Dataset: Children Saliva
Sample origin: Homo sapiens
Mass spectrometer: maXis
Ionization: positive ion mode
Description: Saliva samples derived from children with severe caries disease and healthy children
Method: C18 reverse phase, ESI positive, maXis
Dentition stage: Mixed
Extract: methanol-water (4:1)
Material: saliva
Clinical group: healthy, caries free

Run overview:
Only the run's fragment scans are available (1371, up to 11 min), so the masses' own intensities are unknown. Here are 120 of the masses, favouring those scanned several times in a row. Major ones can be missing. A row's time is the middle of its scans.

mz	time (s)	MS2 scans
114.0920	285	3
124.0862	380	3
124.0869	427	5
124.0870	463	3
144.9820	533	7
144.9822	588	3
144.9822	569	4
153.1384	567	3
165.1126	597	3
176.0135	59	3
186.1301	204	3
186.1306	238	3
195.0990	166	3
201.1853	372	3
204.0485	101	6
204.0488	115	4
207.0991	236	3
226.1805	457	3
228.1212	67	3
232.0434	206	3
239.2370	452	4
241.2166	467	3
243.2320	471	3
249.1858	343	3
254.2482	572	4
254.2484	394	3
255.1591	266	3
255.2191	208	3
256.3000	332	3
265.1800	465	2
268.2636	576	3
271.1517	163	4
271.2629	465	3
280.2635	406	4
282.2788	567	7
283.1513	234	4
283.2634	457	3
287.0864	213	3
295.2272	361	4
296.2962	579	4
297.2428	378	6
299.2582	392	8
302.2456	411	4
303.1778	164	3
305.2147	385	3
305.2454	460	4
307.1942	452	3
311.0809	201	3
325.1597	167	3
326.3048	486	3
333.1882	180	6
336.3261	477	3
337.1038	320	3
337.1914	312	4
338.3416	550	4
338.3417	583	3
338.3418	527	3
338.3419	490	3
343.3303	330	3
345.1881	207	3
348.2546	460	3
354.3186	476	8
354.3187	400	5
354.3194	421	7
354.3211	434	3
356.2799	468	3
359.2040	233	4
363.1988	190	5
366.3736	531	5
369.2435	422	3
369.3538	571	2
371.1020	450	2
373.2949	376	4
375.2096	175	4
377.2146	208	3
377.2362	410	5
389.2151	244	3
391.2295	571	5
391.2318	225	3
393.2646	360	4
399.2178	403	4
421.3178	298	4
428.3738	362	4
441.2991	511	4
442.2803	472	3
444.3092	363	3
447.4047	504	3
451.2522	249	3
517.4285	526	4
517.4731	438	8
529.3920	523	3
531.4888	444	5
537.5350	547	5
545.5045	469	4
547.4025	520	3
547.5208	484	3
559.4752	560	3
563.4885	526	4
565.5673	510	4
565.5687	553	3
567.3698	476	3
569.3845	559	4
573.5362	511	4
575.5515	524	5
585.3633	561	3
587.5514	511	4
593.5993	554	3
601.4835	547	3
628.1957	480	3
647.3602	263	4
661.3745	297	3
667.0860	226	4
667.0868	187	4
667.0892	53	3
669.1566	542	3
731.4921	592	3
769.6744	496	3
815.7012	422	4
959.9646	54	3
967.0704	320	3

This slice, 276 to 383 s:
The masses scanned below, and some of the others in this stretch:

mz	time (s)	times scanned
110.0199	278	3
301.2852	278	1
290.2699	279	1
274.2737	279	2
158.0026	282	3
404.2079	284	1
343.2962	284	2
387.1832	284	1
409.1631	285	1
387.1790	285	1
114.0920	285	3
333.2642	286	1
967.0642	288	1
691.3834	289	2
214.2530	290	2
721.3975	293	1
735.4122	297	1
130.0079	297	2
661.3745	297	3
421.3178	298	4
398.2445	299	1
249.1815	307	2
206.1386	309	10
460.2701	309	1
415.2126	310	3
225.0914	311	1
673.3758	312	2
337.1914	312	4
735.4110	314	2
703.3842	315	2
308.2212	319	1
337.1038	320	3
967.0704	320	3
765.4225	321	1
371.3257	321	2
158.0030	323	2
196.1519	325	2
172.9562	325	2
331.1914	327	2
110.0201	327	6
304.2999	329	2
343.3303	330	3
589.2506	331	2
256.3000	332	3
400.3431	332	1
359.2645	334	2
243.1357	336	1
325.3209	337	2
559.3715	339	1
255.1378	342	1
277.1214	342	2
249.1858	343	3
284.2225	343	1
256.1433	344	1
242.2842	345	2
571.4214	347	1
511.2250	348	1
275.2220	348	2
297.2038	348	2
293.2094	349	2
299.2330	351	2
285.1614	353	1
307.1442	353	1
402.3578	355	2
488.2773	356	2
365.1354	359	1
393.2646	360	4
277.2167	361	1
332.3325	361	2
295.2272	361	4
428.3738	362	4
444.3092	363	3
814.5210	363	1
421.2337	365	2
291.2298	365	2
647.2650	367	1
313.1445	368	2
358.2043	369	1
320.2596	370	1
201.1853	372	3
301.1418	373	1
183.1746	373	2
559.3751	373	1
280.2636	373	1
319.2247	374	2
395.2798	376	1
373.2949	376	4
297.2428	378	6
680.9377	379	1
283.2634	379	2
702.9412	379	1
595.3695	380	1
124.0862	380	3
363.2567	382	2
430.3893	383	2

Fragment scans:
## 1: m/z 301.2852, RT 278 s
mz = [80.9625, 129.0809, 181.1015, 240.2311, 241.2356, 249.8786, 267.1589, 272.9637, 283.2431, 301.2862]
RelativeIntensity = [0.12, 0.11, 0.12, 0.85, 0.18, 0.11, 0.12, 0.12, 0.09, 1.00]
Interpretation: Composition C17H37N2O2+; not identified further. A better scan would help confirm this.

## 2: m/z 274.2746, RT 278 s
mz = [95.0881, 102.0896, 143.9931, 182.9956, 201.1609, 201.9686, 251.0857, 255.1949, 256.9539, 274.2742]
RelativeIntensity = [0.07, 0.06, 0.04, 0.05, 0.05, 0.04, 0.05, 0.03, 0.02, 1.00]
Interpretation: Composition C16H36NO2+; not identified further.

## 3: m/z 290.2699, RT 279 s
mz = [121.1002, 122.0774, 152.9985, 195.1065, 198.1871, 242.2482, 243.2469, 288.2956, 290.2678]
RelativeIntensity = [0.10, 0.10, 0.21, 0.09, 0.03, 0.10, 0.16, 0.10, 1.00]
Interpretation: Tentative composition C16H36NO3+. A better scan would help confirm this.

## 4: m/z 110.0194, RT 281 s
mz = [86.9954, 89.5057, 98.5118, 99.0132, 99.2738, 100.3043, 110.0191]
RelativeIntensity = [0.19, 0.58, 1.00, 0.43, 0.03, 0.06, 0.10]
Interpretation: Likely inorganic or metal-containing ion. A better scan would help confirm this. Confidence 0.68.

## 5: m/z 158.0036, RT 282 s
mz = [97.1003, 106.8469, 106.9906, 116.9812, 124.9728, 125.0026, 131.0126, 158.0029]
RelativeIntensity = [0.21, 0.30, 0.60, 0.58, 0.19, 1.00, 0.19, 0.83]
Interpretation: Reads as calcium adduct ion (CaC8H6O+). Confidence 0.66.

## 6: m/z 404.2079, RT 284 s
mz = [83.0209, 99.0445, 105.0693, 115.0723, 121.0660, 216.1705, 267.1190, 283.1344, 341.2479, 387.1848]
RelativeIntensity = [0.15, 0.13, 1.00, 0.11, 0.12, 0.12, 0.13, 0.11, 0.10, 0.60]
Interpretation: Ranked ion formulas (unconfirmed): C22H31ClN3O2+ 0.16. By mass alone: 105.0693 C8H9+, 99.0445 C5H7O2+.

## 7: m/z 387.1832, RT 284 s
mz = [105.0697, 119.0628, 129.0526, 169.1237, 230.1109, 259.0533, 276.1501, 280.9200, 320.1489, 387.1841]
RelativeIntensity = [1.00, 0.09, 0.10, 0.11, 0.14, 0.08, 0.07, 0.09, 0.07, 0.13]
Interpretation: [M+H]+ of C22H26O6; best candidate, uncertain: Cc1ccc(C2OC3COC(c4ccc(C)cc4)OC3C(C(O)CO)O2)cc1. A better scan would help confirm this. Confidence 0.60.
Assigned peaks:
  387.1841 C22H27O6+ (precursor)
  105.0697 C8H9+
Ranked candidates for C22H26O6 [M+H]+:
  Cc1ccc(C2OC3COC(c4ccc(C)cc4)OC3C(C(O)CO)O2)cc1 (60%)
  something else (40%)

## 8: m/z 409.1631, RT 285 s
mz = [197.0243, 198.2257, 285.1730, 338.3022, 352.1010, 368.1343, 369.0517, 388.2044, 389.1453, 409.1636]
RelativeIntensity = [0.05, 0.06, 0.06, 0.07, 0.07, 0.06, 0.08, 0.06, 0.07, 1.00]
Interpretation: Comes out with scan 7, and the two masses fit one molecule, C22H26O6, as [M+H]+ there and [M+Na]+ here. That would make the ion C22H26NaO6+.

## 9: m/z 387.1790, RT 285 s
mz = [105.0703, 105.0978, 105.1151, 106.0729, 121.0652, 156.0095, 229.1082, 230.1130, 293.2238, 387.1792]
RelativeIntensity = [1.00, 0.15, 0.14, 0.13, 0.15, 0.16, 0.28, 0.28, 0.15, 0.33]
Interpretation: [M+H]+ of C22H26O6; best candidate, uncertain: Cc1ccc(C2OC3COC(c4ccc(C)cc4)OC3C(C(O)CO)O2)cc1. A better scan would help confirm this. Confidence 0.66.
Assigned peaks:
  387.1792 C22H27O6+ (precursor)
  229.1082 C11H17O5+
  121.0652 C8H9O+
  105.0703 C8H9+
Ranked candidates for C22H26O6 [M+H]+:
  Cc1ccc(C2OC3COC(c4ccc(C)cc4)OC3C(C(O)CO)O2)cc1 (66%)
  something else (34%)

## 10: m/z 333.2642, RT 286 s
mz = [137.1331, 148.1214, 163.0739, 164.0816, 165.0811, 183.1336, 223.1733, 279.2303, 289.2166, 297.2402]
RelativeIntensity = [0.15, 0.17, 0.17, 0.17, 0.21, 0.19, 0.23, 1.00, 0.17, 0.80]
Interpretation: Tentative composition C18H37O5+.

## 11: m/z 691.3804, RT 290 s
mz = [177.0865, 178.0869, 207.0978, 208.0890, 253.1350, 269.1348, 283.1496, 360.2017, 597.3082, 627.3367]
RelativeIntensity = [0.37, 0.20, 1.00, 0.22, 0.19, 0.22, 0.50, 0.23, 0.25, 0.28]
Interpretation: Ranked ion formulas (unconfirmed): C36H55N2O11+ 0.20.

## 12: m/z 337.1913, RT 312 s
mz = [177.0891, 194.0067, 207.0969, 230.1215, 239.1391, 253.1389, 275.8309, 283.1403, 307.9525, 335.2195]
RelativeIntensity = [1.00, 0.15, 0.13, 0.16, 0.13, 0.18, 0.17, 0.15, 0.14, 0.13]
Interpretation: Tentative composition C21H25N2O2+. Some main peaks are unassigned, so the spectrum may be mixed.

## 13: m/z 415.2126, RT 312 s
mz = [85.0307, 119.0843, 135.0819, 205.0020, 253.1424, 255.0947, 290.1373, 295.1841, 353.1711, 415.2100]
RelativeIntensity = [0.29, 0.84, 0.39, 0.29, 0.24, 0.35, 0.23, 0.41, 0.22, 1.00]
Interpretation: Composition C24H31O6+; not identified further. A better scan would help confirm this.

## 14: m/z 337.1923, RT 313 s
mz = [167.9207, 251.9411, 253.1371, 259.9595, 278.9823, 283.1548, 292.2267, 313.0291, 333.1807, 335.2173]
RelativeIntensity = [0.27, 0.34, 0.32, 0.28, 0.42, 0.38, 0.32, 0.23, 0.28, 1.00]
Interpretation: Composition C21H25N2O2+; not identified further. A better scan would help confirm this. Some main peaks are unassigned, so the spectrum may be mixed.

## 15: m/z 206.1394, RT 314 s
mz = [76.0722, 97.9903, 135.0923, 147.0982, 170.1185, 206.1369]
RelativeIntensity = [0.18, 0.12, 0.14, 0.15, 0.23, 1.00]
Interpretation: Tentatively Dexpanthenol, CC(C)(CO)C(O)C(=O)NCCCO or a related isomer (C9H19NO4, [M+H]+).

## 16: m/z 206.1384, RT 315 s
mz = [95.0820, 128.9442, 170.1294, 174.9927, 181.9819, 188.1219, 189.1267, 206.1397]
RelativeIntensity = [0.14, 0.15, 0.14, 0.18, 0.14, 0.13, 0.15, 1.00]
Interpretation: Composition C9H20NO4+; not identified further. A better scan would help confirm this.

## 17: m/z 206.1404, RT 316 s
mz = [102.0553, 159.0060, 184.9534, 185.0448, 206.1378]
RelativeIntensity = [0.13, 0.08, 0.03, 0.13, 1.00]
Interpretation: Tentative composition C9H20NO4+. A better scan would help confirm this.

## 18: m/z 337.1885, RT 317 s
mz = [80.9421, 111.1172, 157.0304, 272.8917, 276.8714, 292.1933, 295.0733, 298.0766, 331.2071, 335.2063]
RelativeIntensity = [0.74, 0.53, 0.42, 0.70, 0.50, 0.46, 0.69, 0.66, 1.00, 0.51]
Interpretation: By mass alone: 111.1172 C8H15+.

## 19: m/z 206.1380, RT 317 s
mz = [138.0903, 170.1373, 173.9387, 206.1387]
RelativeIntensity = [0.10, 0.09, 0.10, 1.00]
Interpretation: Tentative composition C9H20NO4+. A better scan would help confirm this.

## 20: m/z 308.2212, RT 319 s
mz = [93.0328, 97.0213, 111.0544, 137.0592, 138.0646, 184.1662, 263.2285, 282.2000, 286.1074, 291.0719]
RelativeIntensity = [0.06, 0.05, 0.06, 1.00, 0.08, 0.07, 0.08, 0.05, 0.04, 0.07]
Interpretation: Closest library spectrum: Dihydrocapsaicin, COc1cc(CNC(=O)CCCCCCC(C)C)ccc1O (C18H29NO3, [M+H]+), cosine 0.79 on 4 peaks; too weak to name it. Ranked ion formulas (unconfirmed): C18H30NO3+ 0.15.

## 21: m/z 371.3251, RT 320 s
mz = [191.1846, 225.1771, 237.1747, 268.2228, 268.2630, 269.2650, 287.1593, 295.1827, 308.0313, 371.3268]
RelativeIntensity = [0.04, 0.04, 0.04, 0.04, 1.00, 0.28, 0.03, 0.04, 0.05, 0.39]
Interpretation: Tentative composition C21H43N2O3+. A better scan would help confirm this. Confidence 0.69.
Assigned peaks:
  371.3268 C21H43N2O3+ (precursor)
  268.2630 C17H34NO+

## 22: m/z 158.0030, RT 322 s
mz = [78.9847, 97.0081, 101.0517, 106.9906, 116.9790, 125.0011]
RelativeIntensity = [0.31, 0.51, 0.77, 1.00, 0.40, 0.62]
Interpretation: Likely inorganic or metal-containing ion. A better scan would help confirm this. Confidence 0.57.

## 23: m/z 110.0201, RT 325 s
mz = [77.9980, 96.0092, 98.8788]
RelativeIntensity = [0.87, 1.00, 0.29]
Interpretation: Likely inorganic or metal-containing ion. A better scan would help confirm this. Confidence 0.79.

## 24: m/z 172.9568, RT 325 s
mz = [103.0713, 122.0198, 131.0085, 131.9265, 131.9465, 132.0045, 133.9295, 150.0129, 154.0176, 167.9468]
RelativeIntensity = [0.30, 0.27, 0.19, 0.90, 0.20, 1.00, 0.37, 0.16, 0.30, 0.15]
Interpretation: Likely inorganic or metal-containing ion. A better scan would help confirm this. Confidence 0.78.

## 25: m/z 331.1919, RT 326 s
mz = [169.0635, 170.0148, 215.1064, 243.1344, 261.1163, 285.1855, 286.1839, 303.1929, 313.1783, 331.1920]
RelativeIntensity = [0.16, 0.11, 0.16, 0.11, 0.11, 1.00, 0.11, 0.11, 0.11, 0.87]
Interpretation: Likely formula C20H26O4 ([M+H]+, ion C20H27O4+). Confidence 0.93. Class: Prenol lipids.
Assigned peaks:
  331.1920 C20H27O4+ (precursor)
  313.1783 C20H25O3+ (H2O lost)
  285.1855 C19H25O2+ (CH2O2 lost)
  215.1064 C14H15O2+
  169.0635 C12H9O+
Ranked candidates for C20H26O4 [M+H]+:
  Carnosol, CC(C)c1cc2c(c(O)c1O)C13CCCC(C)(C)C1CC2OC3=O (32%)
  CC(C)c1cc(O)c2c(c1O)C1CC3C(C)(C)CCCC23C(=O)O1 (4%)
  something else (64%)

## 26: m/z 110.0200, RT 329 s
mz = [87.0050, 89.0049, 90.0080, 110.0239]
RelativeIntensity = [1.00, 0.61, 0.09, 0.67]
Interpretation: Likely inorganic or metal-containing ion. A better scan would help confirm this. Confidence 0.79.

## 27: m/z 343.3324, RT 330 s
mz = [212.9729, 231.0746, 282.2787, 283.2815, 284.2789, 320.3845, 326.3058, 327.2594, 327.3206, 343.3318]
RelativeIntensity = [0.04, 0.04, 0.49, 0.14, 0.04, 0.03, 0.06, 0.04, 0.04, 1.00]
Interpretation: Ranked ion formulas (unconfirmed): C20H43N2O2+ 0.50. If right, neutral C20H42N2O2, [M+H]+. Under C20H43N2O2+: assigned product ions: 326.3058 C20H40NO2+, 282.2787 C18H36NO+. Precursor loses NH3 to 326.3058.

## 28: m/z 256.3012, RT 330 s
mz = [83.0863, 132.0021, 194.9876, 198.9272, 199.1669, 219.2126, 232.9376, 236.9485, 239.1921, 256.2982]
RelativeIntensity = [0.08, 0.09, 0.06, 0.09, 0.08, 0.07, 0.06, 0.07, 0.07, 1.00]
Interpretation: Tentative composition C17H38N+. A better scan would help confirm this.

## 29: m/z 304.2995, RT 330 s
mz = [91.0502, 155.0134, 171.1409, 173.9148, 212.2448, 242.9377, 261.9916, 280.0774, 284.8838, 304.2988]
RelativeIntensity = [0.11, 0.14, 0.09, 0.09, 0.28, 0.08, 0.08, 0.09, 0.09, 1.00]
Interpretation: Composition C21H38N+; not identified further. A better scan would help confirm this.

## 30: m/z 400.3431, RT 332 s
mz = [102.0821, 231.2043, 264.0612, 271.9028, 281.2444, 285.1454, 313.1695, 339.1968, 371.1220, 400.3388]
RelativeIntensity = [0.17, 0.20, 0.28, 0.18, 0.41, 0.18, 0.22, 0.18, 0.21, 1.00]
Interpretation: Tentative composition C23H46NO4+. Some main peaks are unassigned, so the spectrum may be mixed.

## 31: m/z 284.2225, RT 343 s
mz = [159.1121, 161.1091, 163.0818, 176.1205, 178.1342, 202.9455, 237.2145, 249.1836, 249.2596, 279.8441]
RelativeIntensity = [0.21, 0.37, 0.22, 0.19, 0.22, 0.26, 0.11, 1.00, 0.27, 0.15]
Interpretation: Tentative composition C16H30NO3+. Some main peaks are unassigned, so the spectrum may be mixed.

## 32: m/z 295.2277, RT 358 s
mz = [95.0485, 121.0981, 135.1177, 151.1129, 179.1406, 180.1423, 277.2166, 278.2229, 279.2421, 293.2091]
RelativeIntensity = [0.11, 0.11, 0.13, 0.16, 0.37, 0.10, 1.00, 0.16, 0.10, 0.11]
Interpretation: Likely formula C18H30O3 ([M+H]+, ion C18H31O3+). Confidence 0.97. Class: Fatty Acyls.
Assigned peaks:
  278.2229 C18H30O2+•
  277.2166 C18H29O2+ (H2O lost)
  135.1177 C10H15+
  95.0485 C6H7O+

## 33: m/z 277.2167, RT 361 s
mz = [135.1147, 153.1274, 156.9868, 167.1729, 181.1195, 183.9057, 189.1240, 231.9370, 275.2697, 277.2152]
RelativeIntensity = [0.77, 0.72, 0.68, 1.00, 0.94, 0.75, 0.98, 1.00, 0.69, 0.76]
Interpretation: Tentative composition C18H29O2+. Another ion of the same compound would help confirm this. Some main peaks are unassigned, so the spectrum may be mixed.

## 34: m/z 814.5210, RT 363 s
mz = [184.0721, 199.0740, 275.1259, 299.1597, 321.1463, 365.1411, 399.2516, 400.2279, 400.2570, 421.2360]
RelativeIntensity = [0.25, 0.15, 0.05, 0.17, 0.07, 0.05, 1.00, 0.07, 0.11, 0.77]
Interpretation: [2M+NH4]+ of C18H39O7P; probably Tri(butoxyethyl)phosphate, CCCCOCCOP(=O)(OCCOCCCC)OCCOCCCC or a near isomer. Another ion of the same compound would help confirm this. Confidence 0.82.
Assigned peaks:
  365.1411 C19H27O3P2+
  299.1597 C12H28O6P+
  184.0721 C5H15NO4P+

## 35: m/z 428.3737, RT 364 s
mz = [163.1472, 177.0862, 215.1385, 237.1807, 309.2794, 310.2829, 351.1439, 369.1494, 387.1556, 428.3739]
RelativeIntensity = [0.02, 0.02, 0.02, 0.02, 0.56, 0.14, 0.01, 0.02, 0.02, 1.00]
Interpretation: Composition C25H50NO4+; not identified further. A better scan would help confirm this. Confidence 0.90.
Assigned peaks:
  428.3739 C25H50NO4+ (precursor)
  309.2794 C20H37O2+

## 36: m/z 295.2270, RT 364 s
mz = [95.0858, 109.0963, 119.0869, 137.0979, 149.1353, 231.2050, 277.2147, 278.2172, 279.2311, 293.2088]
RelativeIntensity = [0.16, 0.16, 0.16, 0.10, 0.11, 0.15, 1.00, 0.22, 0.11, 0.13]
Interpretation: Composition C18H31O3+; not identified further. Confidence 1.00.
Assigned peaks:
  277.2147 C18H29O2+ (H2O lost)
  95.0858 C7H11+

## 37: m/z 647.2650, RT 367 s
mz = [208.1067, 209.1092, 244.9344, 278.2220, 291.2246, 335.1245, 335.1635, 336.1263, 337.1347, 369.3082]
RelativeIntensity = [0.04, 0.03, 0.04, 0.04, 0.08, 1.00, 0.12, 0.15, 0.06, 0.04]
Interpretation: Tentative composition C38H40NaO8+. Confidence 0.76.
Assigned peaks:
  335.1245 C19H20NaO4+

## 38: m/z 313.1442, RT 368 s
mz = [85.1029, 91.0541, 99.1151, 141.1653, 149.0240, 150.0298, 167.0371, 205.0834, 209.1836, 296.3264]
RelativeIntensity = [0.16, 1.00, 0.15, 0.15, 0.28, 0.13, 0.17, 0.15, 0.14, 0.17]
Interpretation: Tentatively Benzyl butyl phthalate, CCCCOC(=O)c1ccccc1C(=O)OCc1ccccc1 or a related isomer (C19H20O4, [M+H]+).

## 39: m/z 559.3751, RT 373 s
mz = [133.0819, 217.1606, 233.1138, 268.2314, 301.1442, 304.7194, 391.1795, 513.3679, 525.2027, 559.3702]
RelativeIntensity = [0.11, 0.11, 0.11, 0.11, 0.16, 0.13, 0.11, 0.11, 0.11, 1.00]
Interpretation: Precursor loses CH2O2 to 513.3679.

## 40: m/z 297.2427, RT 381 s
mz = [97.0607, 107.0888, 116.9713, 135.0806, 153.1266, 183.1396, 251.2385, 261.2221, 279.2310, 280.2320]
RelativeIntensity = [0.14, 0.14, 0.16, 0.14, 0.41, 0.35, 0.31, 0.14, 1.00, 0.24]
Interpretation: Composition C18H33O3+; not identified further. Confidence 0.99.
Assigned peaks:
  279.2310 C18H31O2+ (H2O lost)
  261.2221 C18H29O+ (2 H2O lost)
  251.2385 C17H31O+ (CH2O2 lost)
  153.1266 C10H17O+
  135.0806 C9H11O+

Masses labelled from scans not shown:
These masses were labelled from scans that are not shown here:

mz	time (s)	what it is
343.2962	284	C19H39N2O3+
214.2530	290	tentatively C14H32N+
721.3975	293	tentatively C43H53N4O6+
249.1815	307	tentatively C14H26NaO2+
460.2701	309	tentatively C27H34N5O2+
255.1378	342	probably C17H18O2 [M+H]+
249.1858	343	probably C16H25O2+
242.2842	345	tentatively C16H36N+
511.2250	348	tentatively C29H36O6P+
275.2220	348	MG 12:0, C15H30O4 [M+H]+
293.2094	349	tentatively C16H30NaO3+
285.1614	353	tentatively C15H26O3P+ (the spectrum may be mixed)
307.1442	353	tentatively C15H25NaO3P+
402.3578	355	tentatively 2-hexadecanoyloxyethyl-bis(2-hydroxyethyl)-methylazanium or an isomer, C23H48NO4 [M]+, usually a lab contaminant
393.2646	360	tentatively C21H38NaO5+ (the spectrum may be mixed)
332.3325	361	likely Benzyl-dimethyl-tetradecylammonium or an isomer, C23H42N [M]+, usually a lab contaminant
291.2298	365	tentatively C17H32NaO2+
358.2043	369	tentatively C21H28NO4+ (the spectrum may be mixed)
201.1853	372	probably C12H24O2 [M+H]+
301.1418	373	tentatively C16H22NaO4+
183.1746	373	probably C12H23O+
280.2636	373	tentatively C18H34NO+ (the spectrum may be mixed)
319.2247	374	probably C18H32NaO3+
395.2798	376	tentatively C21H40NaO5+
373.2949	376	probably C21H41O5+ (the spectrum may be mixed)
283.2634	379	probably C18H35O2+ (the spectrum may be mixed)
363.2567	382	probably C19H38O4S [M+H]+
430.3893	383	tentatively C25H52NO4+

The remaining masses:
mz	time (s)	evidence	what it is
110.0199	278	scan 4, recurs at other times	probably an inorganic or metal-containing ion (perhaps background, or a peak's tail)
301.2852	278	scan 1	probably C17H37N2O2+
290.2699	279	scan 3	tentatively C16H36NO3+
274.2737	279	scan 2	probably C16H36NO2+
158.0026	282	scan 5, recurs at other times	probably a calcium adduct ion (perhaps background, or a peak's tail)
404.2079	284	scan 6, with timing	probably [M+NH4]+ of the molecule that gives 387.1790 (C22H26O6)
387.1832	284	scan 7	tentatively Cc1ccc(C2OC3COC(c4ccc(C)cc4)OC3C(C(O)CO)O2)cc1, C22H26O6 [M+H]+
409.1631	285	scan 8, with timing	probably [M+Na]+ of the molecule that gives 387.1790 (C22H26O6)
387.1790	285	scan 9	tentatively Cc1ccc(C2OC3COC(c4ccc(C)cc4)OC3C(C(O)CO)O2)cc1, C22H26O6 [M+H]+
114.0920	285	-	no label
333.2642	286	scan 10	tentatively C18H37O5+
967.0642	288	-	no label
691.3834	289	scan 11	no label
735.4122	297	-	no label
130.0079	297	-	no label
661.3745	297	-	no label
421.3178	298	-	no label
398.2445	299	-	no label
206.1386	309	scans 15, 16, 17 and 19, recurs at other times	tentatively Dexpanthenol or an isomer, C9H19NO4 [M+H]+ (perhaps background, or a peak's tail)
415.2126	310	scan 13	probably C24H31O6+
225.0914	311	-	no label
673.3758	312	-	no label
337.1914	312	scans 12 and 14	tentatively C21H25N2O2+ (the spectrum may be mixed)
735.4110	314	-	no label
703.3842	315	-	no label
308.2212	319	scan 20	no label
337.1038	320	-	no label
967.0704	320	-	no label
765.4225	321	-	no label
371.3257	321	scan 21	tentatively C21H43N2O3+
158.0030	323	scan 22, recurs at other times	probably an inorganic or metal-containing ion (perhaps background, or a peak's tail)
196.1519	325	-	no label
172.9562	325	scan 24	probably an inorganic or metal-containing ion
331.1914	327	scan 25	probably C20H26O4 [M+H]+
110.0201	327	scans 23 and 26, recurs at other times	probably an inorganic or metal-containing ion (perhaps background, or a peak's tail)
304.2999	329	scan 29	probably C21H38N+
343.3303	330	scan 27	no label
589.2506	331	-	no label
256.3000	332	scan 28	tentatively C17H38N+
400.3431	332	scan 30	tentatively C23H46NO4+ (the spectrum may be mixed)
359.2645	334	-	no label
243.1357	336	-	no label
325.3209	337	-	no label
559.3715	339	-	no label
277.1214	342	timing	probably [M+Na]+ of the molecule that gives 255.1378 (C17H18O2)
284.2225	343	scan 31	tentatively C16H30NO3+ (the spectrum may be mixed)
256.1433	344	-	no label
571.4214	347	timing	probably [2M+Na]+ of the molecule that gives 275.2220 (MG 12:0)
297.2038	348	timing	probably [M+Na]+ of the molecule that gives 275.2220 (MG 12:0)
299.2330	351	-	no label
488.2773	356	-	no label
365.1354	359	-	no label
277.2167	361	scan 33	tentatively C18H29O2+ (the spectrum may be mixed)
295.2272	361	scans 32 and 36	probably C18H30O3 [M+H]+
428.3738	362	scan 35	probably C25H50NO4+
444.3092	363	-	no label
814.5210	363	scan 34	likely Tri(butoxyethyl)phosphate or an isomer, C18H39O7P [2M+NH4]+, usually a lab contaminant
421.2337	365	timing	probably [M+Na]+ of the molecule that gives 814.5210 (likely Tri(butoxyethyl)phosphate or an isomer), usually a lab contaminant
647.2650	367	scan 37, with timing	probably [2M+Na]+ of the molecule that gives 313.1445 (tentatively Benzyl butyl phthalate or an isomer), usually a lab contaminant
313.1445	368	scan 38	tentatively Benzyl butyl phthalate or an isomer, C19H20O4 [M+H]+, usually a lab contaminant
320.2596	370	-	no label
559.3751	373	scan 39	no label
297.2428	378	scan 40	C18H33O3+
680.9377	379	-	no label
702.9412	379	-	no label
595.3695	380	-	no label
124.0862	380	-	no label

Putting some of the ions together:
- At 285 s, 3 masses probably come from one molecule, tentatively Cc1ccc(C2OC3COC(c4ccc(C)cc4)OC3C(C(O)CO)O2)cc1 (C22H26O6): 387.1790 [M+H]+, 409.1631 [M+Na]+ and 404.2079 [M+NH4]+.
- At 342 s, 2 masses probably come from one molecule, C17H18O2: 255.1378 [M+H]+ and 277.1214 [M+Na]+.
- At 348 s, 3 masses probably come from one molecule, MG 12:0 (C15H30O4): 275.2220 [M+H]+, 297.2038 [M+Na]+ and 571.4214 [2M+Na]+.
- At 363 s, 2 masses probably come from one molecule, likely Tri(butoxyethyl)phosphate or an isomer (C18H39O7P), usually a lab contaminant: 814.5210 [2M+NH4]+ and 421.2337 [M+Na]+.
- At 368 s, 2 masses probably come from one molecule, tentatively Benzyl butyl phthalate or an isomer (C19H20O4), usually a lab contaminant: 313.1445 [M+H]+ and 647.2650 [2M+Na]+.